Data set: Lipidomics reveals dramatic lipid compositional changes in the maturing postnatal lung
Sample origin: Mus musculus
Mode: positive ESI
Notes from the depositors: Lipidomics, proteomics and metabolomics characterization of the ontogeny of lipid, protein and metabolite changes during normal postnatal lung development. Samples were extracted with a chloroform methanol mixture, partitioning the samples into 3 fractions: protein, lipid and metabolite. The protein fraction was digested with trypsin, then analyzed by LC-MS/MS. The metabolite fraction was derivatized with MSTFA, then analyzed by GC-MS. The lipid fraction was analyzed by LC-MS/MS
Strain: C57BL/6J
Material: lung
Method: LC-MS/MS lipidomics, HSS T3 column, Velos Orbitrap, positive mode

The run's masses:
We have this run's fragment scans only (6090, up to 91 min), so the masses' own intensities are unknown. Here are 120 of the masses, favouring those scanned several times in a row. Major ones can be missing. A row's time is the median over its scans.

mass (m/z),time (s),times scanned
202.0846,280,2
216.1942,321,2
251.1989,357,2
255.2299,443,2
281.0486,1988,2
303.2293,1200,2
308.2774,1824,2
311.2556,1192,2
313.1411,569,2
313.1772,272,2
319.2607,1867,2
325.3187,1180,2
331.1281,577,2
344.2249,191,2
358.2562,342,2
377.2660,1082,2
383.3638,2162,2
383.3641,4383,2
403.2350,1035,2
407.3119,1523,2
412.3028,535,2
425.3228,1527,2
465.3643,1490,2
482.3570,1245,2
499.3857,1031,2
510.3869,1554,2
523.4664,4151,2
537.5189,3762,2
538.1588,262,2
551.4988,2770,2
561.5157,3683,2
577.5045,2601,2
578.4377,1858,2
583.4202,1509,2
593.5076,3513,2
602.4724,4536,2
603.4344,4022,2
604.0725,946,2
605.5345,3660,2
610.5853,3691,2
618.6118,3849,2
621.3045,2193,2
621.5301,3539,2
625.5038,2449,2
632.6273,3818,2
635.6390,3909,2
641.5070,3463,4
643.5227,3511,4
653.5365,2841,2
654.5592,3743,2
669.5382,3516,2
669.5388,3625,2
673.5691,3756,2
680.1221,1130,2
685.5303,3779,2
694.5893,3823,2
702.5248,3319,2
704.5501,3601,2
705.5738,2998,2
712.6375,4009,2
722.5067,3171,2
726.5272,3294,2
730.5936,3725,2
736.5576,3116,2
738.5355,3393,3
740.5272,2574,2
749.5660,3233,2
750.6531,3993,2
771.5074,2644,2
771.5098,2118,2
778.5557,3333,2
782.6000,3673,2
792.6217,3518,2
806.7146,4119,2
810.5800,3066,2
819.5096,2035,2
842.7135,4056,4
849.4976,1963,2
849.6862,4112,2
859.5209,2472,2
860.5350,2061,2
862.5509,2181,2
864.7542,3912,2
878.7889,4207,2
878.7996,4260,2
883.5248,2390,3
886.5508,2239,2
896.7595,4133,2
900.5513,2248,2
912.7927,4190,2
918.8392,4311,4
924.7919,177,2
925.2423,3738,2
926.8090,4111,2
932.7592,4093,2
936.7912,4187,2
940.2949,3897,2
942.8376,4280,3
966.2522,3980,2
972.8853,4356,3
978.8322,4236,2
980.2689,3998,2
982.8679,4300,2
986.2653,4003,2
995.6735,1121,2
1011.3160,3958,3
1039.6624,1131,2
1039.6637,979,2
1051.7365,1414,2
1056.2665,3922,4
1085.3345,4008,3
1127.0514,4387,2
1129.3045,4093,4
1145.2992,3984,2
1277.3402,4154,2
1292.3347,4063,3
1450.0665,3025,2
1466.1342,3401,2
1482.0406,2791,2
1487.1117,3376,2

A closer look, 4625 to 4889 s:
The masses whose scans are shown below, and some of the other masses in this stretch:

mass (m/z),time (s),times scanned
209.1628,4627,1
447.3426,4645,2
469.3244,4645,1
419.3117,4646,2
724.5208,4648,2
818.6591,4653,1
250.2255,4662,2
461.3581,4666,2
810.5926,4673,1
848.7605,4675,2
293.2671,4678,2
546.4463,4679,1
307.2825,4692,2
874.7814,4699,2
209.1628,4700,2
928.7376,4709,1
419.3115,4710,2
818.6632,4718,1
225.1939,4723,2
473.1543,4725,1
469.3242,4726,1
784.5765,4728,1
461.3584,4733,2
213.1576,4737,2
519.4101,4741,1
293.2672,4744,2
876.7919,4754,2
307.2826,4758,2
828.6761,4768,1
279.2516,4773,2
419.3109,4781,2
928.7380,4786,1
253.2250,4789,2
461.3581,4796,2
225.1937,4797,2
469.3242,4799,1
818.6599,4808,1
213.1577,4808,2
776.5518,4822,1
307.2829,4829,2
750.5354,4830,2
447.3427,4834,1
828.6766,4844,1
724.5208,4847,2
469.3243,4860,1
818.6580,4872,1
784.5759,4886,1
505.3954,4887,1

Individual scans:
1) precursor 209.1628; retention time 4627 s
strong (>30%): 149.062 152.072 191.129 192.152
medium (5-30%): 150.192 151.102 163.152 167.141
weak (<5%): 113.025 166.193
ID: Composition C12H21N2O+; not identified further. This scan alone may not settle the call. Much of the strong signal is not assigned to this ion.

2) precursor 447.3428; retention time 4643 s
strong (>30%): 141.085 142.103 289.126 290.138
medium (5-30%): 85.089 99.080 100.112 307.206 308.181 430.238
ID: Ion formula probably C28H47O4+. Much of the strong signal is not assigned to this ion.

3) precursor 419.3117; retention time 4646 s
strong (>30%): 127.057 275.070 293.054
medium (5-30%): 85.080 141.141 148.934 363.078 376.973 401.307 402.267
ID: Ion formula probably C26H43O4+. Much of the strong signal is not assigned to this ion.

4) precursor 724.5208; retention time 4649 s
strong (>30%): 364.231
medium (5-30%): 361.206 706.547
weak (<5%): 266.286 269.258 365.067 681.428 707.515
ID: Ion formula probably C41H75NO7P+. This scan alone may not settle the call.

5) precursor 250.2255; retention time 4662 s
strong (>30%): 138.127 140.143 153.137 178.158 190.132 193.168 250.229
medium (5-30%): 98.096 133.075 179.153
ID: By mass alone: 153.137 C9H17N2+, 140.143 C9H18N+, 138.127 C9H16N+, 98.096 C6H12N+.

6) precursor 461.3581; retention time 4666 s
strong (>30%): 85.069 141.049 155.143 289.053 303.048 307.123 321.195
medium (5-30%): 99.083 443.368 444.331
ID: Composition C29H49O4+; not identified further. This scan alone may not settle the call. Much of the strong signal is not assigned to this ion.

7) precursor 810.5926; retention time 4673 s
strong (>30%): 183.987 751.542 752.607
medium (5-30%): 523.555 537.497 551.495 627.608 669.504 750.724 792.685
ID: Ion formula probably C46H85NO8P+.

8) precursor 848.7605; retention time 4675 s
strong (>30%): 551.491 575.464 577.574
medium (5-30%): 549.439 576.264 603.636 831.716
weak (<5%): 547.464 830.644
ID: Composition C53H102NO6+; not identified further. This scan alone may not settle the call. Much of the strong signal is not assigned to this ion.

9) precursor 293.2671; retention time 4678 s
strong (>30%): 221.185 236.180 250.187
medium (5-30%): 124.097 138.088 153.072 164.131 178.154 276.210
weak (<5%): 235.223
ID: Composition C17H33N4+; not identified further. This scan alone may not settle the call. Much of the strong signal is not assigned to this ion.

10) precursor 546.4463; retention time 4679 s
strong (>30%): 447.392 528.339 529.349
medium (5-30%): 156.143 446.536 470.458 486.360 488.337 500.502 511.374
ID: Ion formula probably C34H60NO4+. This scan alone may not settle the call. Much of the strong signal is not assigned to this ion.

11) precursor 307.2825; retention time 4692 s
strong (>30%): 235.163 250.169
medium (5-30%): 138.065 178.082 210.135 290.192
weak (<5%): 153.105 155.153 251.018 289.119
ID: Composition C18H35N4+; not identified further. This scan alone may not settle the call. Much of the strong signal is not assigned to this ion.

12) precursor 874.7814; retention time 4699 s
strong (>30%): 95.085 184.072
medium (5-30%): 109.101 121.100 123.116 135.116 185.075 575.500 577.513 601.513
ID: By mass alone: 135.116 C10H15+, 123.116 C9H15+, 121.100 C9H13+, 109.101 C8H13+, 95.085 C7H11+.

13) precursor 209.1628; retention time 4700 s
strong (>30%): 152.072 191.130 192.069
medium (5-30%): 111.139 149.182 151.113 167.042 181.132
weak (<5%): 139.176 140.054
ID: Composition C12H21N2O+; not identified further. This scan alone may not settle the call. Much of the strong signal is not assigned to this ion.

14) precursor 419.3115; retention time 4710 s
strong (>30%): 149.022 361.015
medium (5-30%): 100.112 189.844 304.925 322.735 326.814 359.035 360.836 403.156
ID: Ion formula probably C26H43O4+.

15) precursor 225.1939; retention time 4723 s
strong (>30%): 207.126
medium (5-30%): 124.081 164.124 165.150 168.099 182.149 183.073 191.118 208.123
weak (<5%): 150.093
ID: Composition C13H25N2O+; not identified further. This scan alone may not settle the call. Much of the strong signal is not assigned to this ion.

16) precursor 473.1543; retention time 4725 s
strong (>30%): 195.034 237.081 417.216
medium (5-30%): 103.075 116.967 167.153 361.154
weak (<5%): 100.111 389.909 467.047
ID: Possibly a dimer of the ion at 237.081. By mass alone: 167.153 C10H19N2+, 103.075 C5H11O2+.

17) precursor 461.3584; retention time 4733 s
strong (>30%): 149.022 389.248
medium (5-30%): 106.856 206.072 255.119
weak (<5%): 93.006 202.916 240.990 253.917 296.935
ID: C29H49O4+; most likely C29H48O4 as [M+H]+. No structure assigned.
Peak formulas, by exact mass:
149.022 C8H5O3+
Candidates for C29H48O4 [M+H]+, with the chance of each:
1-O-decyl 2-O-undecyl benzene-1,2-dicarboxylate, CCCCCCCCCCCOC(=O)c1ccccc1C(=O)OCCCCCCCCCC: 0.20
2-henicosoxycarbonylbenzoic acid, CCCCCCCCCCCCCCCCCCCCCOC(=O)c1ccccc1C(=O)O: 0.07
something else: 0.73

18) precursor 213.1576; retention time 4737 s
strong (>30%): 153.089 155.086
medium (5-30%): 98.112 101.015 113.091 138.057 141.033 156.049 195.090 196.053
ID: Ion formula probably C11H21N2O2+. Much of the strong signal is not assigned to this ion.

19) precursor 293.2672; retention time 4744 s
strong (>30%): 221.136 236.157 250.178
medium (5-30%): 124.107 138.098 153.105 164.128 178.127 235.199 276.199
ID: Composition C17H33N4+; not identified further. This scan alone may not settle the call. Much of the strong signal is not assigned to this ion.

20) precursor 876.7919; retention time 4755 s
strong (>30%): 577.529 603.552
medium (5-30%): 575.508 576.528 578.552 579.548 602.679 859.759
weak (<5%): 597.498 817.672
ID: Composition C55H106NO6+; not identified further. This scan alone may not settle the call.

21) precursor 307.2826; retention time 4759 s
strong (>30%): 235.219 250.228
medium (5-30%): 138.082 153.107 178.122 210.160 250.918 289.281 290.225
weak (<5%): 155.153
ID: Composition C18H35N4+; not identified further. This scan alone may not settle the call.

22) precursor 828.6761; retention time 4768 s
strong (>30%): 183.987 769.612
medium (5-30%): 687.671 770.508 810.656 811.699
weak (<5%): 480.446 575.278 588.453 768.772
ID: Ion formula probably C48H95NO7P+.

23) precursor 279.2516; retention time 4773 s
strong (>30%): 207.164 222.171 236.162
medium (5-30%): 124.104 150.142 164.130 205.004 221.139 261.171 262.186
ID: Ion formula probably C16H31N4+. This scan alone may not settle the call. Much of the strong signal is not assigned to this ion.

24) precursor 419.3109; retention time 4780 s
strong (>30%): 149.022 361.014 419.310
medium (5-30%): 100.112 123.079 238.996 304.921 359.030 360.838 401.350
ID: [M+H]+ of C26H42O4; a weak lead is Diisononyl phthalate, CC(C)CCCCCCOC(=O)c1ccccc1C(=O)OCCCCCCC(C)C or something close to it.

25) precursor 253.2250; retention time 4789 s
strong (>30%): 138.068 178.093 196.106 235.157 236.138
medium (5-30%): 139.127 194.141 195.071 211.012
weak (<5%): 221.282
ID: Composition C15H29N2O+; not identified further. This scan alone may not settle the call. Much of the strong signal is not assigned to this ion.

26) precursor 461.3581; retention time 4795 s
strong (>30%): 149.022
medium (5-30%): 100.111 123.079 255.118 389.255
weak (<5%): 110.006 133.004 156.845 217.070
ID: C29H49O4+; most likely C29H48O4 as [M+H]+. No structure assigned.
Peak formulas, by exact mass:
123.079 C8H11O+
149.022 C8H5O3+
Candidates for C29H48O4 [M+H]+, with the chance of each:
1-O-decyl 2-O-undecyl benzene-1,2-dicarboxylate, CCCCCCCCCCCOC(=O)c1ccccc1C(=O)OCCCCCCCCCC: 0.16
2-henicosoxycarbonylbenzoic acid, CCCCCCCCCCCCCCCCCCCCCOC(=O)c1ccccc1C(=O)O: 0.10
2-O-heptan-2-yl 1-O-tetradecyl benzene-1,2-dicarboxylate, CCCCCCCCCCCCCCOC(=O)c1ccccc1C(=O)OC(C)CCCCC: 0.03
something else: 0.71

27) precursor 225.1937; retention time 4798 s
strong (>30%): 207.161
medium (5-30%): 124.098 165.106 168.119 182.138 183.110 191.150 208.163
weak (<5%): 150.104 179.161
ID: C13H25N2O+; most likely C13H24N2O as [M+H]+. No structure assigned. This scan alone may not settle the call.
Peak formulas, by exact mass:
207.161 C13H21NO+•

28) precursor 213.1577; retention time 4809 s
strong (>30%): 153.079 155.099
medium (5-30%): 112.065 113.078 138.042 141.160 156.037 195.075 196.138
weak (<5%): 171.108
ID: Composition C11H21N2O2+; not identified further. This scan alone may not settle the call.

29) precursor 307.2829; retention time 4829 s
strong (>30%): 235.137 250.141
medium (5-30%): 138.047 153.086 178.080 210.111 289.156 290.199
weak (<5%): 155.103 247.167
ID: Composition C18H35N4+; not identified further. This scan alone may not settle the call. Much of the strong signal is not assigned to this ion.

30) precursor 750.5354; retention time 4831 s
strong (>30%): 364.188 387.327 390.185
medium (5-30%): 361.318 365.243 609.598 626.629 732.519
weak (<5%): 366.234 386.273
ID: Composition C43H77NO7P+; not identified further. This scan alone may not settle the call.

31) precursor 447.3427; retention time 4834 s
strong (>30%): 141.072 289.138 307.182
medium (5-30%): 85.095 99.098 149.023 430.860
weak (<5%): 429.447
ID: Ion formula probably C28H47O4+. This spectrum alone may not be enough to confirm it. Much of the strong signal is not assigned to this ion.

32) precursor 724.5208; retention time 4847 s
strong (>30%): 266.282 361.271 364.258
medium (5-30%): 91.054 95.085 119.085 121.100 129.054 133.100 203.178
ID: Composition C41H75NO7P+; not identified further. Class: Glycerophospholipids.
Peak formulas, by exact mass:
91.054 C7H7+
95.085 C7H11+
119.085 C9H11+
121.100 C9H13+
129.054 C6H9O3+
133.100 C10H13+
203.178 C15H23+
266.282 C18H36N+
361.271 C23H37O3+
364.258 C18H39NO4P+

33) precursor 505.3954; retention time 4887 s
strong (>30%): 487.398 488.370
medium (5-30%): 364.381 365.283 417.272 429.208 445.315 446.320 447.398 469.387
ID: Ion formula probably C30H53N2O4+.

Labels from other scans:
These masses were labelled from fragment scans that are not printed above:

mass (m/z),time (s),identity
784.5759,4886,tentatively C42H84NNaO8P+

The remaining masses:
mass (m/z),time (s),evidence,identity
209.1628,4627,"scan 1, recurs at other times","probably C12H21N2O+ (the spectrum may be mixed) (perhaps background, or a peak's tail)"
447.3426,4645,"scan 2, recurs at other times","tentatively C28H47O4+ (the spectrum may be mixed) (perhaps background, or a peak's tail)"
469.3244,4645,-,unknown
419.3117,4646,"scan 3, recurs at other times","tentatively C26H43O4+ (the spectrum may be mixed) (perhaps background, or a peak's tail)"
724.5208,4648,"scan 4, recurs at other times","tentatively C41H75NO7P+ (perhaps background, or a peak's tail)"
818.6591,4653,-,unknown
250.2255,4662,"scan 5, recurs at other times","unknown (perhaps background, or a peak's tail)"
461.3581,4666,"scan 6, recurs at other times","probably C29H49O4+ (the spectrum may be mixed) (perhaps background, or a peak's tail)"
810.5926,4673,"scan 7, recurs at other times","tentatively C46H85NO8P+ (perhaps background, or a peak's tail)"
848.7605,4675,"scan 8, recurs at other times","probably C53H102NO6+ (the spectrum may be mixed) (perhaps background, or a peak's tail)"
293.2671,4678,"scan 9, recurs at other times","probably C17H33N4+ (the spectrum may be mixed) (perhaps background, or a peak's tail)"
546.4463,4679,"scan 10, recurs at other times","tentatively C34H60NO4+ (the spectrum may be mixed) (perhaps background, or a peak's tail)"
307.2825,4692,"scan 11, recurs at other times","probably C18H35N4+ (the spectrum may be mixed) (perhaps background, or a peak's tail)"
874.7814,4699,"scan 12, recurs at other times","unknown (perhaps background, or a peak's tail)"
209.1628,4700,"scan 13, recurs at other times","probably C12H21N2O+ (the spectrum may be mixed) (perhaps background, or a peak's tail)"
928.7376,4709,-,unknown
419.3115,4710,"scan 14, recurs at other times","tentatively C26H43O4+ (perhaps background, or a peak's tail)"
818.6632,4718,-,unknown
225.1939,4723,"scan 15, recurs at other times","probably C13H25N2O+ (the spectrum may be mixed) (perhaps background, or a peak's tail)"
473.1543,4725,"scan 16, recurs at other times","unknown (perhaps background, or a peak's tail)"
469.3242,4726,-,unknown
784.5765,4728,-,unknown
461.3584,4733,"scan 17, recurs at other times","probably C29H48O4 [M+H]+ (perhaps background, or a peak's tail)"
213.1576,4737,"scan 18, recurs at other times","tentatively C11H21N2O2+ (the spectrum may be mixed) (perhaps background, or a peak's tail)"
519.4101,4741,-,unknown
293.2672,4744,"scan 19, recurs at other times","probably C17H33N4+ (the spectrum may be mixed) (perhaps background, or a peak's tail)"
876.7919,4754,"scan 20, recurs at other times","probably C55H106NO6+ (perhaps background, or a peak's tail)"
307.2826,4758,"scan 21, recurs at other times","probably C18H35N4+ (perhaps background, or a peak's tail)"
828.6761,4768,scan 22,tentatively C48H95NO7P+
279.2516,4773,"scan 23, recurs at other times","tentatively C16H31N4+ (the spectrum may be mixed) (perhaps background, or a peak's tail)"
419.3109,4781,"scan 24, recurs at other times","tentatively Diisononyl phthalate or an isomer, C26H42O4 [M+H]+, usually a lab contaminant (perhaps background, or a peak's tail)"
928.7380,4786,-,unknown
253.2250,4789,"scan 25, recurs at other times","probably C15H29N2O+ (the spectrum may be mixed) (perhaps background, or a peak's tail)"
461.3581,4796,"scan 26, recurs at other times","probably C29H48O4 [M+H]+ (perhaps background, or a peak's tail)"
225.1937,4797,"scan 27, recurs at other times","probably C13H24N2O [M+H]+ (perhaps background, or a peak's tail)"
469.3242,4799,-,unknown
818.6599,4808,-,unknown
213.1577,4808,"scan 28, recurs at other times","probably C11H21N2O2+ (perhaps background, or a peak's tail)"
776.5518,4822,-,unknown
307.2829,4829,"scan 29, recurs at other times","probably C18H35N4+ (the spectrum may be mixed) (perhaps background, or a peak's tail)"
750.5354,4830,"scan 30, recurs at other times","probably C43H77NO7P+ (perhaps background, or a peak's tail)"
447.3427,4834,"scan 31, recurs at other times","tentatively C28H47O4+ (the spectrum may be mixed) (perhaps background, or a peak's tail)"
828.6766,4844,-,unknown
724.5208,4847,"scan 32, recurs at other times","C41H75NO7P+ (perhaps background, or a peak's tail)"
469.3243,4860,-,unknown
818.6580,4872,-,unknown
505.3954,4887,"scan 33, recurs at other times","tentatively C30H53N2O4+ (perhaps background, or a peak's tail)"